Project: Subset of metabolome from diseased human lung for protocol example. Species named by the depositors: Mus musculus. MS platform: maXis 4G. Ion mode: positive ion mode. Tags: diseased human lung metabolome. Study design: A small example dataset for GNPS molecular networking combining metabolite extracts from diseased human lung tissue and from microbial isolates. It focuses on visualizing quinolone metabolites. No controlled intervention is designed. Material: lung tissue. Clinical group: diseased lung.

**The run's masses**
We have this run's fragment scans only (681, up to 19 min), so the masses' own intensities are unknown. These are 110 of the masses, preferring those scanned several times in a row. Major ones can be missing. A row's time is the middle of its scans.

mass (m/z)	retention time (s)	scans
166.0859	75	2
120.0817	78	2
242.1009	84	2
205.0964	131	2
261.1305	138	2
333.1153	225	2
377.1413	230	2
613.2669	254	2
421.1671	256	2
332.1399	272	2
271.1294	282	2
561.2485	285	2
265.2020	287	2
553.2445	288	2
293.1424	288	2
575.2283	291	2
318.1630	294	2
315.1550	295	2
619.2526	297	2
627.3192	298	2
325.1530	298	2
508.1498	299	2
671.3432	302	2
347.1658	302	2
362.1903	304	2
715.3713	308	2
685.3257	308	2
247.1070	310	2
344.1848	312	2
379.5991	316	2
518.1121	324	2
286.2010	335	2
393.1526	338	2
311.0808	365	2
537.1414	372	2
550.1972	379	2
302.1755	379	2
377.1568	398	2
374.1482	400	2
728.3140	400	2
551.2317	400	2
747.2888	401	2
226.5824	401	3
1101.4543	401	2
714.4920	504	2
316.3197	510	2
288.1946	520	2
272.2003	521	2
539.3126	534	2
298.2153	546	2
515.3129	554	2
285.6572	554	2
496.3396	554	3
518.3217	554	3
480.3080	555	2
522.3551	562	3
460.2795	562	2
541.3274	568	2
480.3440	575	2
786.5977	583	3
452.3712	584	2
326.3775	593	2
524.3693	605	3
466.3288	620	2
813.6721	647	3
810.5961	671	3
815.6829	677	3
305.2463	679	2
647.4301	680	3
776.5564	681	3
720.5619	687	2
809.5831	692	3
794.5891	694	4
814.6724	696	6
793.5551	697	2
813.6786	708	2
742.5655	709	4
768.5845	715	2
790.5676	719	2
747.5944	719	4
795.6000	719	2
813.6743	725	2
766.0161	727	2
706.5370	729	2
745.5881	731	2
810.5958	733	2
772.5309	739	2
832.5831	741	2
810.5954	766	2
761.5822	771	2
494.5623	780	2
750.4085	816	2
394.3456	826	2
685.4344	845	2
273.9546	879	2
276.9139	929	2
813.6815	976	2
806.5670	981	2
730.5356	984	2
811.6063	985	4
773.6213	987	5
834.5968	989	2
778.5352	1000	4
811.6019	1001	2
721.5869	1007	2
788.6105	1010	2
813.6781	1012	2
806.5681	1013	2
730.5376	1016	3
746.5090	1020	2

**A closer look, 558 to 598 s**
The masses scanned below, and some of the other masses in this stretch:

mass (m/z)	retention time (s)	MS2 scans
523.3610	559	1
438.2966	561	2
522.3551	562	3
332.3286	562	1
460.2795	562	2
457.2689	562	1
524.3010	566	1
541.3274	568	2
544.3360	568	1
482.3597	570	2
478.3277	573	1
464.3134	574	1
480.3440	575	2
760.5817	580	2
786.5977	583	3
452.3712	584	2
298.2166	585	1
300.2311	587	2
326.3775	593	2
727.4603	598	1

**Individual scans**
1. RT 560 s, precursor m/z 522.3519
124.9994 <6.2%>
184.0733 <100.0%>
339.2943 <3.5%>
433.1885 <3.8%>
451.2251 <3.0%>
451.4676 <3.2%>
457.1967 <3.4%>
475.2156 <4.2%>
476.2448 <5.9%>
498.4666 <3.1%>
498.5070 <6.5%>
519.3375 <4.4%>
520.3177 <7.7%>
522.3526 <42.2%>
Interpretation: The ion is C26H53NO7P+. Class: Glycerophospholipids.

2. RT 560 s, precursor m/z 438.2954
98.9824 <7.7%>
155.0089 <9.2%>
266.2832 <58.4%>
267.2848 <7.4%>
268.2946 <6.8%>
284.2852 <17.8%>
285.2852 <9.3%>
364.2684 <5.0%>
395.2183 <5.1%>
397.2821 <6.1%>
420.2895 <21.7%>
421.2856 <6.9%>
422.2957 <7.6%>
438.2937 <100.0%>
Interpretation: A weak lead: LPE O-16:1, C21H44NO6P, [M+H]+. This ion alone may not settle the call.

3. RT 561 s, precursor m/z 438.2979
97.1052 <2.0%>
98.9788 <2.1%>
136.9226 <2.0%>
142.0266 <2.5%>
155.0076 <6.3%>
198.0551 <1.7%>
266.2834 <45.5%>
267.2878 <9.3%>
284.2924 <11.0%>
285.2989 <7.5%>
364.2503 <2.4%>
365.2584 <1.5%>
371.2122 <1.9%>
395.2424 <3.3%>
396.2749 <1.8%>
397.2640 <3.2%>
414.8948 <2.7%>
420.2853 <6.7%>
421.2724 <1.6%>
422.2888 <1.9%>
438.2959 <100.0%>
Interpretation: A weak lead: LPE O-16:1, C21H44NO6P, [M+H]+. This ion alone may not settle the call.

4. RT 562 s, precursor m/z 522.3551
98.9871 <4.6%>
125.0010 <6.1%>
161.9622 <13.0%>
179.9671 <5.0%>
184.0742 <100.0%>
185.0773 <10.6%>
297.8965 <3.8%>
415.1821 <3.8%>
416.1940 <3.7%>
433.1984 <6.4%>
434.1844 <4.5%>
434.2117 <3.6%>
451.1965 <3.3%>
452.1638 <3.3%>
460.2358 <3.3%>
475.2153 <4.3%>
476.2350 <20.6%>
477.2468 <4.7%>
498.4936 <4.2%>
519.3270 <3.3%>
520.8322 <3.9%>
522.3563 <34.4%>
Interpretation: The ion is C26H53NO7P+. Class: Glycerophospholipids.

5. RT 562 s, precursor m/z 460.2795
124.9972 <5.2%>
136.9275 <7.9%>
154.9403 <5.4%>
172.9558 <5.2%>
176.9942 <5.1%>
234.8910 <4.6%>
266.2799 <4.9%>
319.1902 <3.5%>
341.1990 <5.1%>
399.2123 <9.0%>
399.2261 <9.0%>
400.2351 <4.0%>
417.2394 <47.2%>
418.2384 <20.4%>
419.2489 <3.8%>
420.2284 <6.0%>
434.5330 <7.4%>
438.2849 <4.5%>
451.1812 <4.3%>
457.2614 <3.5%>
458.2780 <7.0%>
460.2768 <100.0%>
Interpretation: Appears at about the same time as scan 2, and the two masses fit one molecule, C21H44NO6P, as [M+H]+ there and [M+Na]+ here. A weak lead: LPE O-16:1, C21H44NO6P, [M+Na]+.

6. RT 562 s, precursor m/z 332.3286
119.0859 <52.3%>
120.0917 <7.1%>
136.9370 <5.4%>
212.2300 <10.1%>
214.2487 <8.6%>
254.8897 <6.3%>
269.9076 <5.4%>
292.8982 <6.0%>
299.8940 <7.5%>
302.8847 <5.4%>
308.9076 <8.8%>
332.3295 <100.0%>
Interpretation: Ranked ion formulas (unconfirmed): C23H42N+, score 0.21.

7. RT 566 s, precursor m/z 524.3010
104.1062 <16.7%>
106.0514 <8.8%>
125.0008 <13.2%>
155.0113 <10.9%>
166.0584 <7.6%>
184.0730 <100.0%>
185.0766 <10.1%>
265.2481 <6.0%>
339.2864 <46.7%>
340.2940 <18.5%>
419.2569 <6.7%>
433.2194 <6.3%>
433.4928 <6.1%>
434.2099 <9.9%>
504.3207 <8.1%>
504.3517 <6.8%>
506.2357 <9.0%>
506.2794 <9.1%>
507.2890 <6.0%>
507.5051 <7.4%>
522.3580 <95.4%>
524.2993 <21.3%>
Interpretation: C24H47NO9P+; most likely C24H46NO9P as [M+H]+. No structure assigned. Class: Glycerophospholipids.

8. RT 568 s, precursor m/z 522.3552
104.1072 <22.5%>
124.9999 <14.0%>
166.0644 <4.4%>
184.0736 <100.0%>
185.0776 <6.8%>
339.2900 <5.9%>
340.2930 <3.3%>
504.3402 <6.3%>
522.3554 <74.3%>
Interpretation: Lipid: LPC 18:1 (C26H52NO7P, [M+H]+). Double-bond position and branching are not determined.

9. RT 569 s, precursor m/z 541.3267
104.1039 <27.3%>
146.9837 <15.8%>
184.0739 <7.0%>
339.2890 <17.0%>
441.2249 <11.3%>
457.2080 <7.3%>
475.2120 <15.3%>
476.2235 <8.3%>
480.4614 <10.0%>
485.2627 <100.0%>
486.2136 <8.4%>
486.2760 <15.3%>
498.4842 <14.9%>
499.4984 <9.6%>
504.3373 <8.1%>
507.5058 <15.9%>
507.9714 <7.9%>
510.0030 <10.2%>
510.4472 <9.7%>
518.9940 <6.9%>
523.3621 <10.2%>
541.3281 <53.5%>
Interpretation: Elutes with scan 7, and together they fit one molecule, C24H46NO9P, as [M+H]+ there and [M+NH4]+ here. The ion is then C24H50N2O9P+.

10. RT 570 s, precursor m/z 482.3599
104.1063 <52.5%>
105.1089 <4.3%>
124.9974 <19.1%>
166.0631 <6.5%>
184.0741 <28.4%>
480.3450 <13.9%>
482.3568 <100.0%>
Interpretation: Likely the lipid LPC O-16:0 (C24H52NO6P, [M+H]+).

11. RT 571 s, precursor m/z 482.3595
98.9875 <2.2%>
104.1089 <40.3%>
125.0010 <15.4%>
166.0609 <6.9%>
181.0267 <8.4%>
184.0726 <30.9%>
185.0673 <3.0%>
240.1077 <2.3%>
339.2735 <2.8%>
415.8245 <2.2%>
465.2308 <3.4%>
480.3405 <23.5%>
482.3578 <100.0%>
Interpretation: Likely the lipid LPC O-16:0 (C24H52NO6P, [M+H]+).

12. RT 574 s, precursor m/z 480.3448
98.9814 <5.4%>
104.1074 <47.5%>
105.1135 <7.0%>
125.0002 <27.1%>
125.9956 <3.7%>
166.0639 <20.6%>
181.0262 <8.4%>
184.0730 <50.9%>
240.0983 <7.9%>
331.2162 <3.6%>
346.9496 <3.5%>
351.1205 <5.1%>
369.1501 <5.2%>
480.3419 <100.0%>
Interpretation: C24H51NO6P+; most likely C24H50NO6P as [M+H]+. No structure assigned. Class: Glycerophospholipids.

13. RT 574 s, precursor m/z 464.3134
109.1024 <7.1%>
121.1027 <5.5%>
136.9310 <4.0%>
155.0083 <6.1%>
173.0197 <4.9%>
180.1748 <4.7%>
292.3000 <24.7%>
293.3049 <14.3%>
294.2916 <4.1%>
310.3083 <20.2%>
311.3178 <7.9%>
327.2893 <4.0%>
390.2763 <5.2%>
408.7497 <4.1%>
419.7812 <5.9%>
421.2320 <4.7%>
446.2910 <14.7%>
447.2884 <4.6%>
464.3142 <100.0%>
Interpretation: The ion is C23H47NO6P+. Class: Glycerophospholipids.

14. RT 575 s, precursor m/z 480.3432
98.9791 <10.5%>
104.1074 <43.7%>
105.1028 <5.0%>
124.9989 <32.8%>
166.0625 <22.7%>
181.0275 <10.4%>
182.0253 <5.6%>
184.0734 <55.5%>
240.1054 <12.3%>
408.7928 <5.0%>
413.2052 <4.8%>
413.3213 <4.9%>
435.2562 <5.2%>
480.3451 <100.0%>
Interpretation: C24H51NO6P+; most likely C24H50NO6P as [M+H]+. No structure assigned. Class: Glycerophospholipids.

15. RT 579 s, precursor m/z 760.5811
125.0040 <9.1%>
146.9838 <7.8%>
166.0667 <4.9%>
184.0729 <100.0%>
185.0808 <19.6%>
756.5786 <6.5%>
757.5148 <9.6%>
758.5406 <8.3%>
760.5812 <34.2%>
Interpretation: C42H83NO8P+; most likely C42H82NO8P as [M+H]+. No structure assigned. Class: Glycerophospholipids.

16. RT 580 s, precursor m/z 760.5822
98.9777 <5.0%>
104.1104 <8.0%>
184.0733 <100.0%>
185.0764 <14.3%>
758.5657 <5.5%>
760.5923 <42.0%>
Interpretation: [M+H]+ of PC 34:1, C42H82NO8P (rule-based lipid annotation). Sum composition; the individual chains are not resolved.

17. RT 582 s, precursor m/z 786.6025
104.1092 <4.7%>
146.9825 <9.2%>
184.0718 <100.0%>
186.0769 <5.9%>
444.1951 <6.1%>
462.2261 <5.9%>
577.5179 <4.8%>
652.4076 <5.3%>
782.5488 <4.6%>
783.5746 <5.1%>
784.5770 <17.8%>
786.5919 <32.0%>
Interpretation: The ion is C44H85NO8P+. Class: Glycerophospholipids.

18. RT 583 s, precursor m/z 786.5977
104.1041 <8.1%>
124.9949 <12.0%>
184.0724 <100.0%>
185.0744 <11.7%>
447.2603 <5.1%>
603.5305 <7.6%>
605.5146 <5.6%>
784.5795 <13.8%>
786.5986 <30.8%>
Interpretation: Lipid: PC 36:2 (C44H84NO8P, [M+H]+). Only the total of carbons and double bonds is known.

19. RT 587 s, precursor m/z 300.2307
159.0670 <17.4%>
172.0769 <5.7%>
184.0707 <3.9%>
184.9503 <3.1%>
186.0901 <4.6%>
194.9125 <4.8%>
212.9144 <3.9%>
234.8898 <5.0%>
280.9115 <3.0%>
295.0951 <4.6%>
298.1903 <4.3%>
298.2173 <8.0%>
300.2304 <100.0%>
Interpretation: C20H30NO+; most likely C20H29NO as [M+H]+. No structure assigned.

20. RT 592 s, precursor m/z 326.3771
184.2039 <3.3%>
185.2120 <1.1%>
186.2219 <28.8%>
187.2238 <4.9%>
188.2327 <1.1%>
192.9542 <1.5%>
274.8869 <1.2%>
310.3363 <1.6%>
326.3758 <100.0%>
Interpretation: [M]+ of C22H48N: Didecyl-dimethylammonium, CCCCCCCCCC[N+](C)(C)CCCCCCCCCC, or an isomer much like it. Class: Organonitrogen compounds.

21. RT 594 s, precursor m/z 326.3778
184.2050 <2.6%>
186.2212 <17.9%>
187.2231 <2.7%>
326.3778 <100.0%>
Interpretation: [M]+ of C22H48N: Didecyl-dimethylammonium, CCCCCCCCCC[N+](C)(C)CCCCCCCCCC, or an isomer much like it. Class: Organonitrogen compounds.

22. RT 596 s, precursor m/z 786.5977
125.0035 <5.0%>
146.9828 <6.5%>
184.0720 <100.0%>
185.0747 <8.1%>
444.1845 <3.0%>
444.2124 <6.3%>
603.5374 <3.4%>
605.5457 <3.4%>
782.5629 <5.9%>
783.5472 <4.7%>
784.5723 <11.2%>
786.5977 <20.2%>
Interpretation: The ion is C44H85NO8P+. Class: Glycerophospholipids.

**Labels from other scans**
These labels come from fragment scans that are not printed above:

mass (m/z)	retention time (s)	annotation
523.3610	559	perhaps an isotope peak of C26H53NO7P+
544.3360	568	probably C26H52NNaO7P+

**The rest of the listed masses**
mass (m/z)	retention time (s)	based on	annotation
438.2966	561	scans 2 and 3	tentatively LPE O-16:1, C21H44NO6P [M+H]+
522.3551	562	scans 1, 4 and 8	LPC 18:1, C26H52NO7P [M+H]+
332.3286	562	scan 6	unknown
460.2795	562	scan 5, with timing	probably [M+Na]+ of the molecule that gives 438.2966 (tentatively LPE O-16:1)
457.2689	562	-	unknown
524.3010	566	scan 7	probably C24H46NO9P [M+H]+
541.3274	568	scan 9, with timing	probably [M+NH4]+ of the molecule that gives 524.3010 (C24H46NO9P)
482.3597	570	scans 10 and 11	likely LPC O-16:0, C24H52NO6P [M+H]+
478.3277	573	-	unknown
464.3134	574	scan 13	C23H47NO6P+
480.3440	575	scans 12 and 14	probably C24H50NO6P [M+H]+
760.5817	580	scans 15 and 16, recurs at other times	PC 34:1, C42H82NO8P [M+H]+ (perhaps background, or a peak's tail)
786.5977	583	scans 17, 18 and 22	PC 36:2, C44H84NO8P [M+H]+
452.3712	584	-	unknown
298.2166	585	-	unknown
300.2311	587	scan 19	probably C20H29NO [M+H]+
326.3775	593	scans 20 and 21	Didecyl-dimethylammonium or an isomer, C22H48N [M]+, usually a lab contaminant
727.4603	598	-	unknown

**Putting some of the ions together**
- At 561 s, 2 masses probably come from one molecule, tentatively LPE O-16:1 (C21H44NO6P): 438.2966 [M+H]+ and 460.2795 [M+Na]+.
- At 566 s, 2 masses probably come from one molecule, C24H46NO9P: 524.3010 [M+H]+ and 541.3274 [M+NH4]+.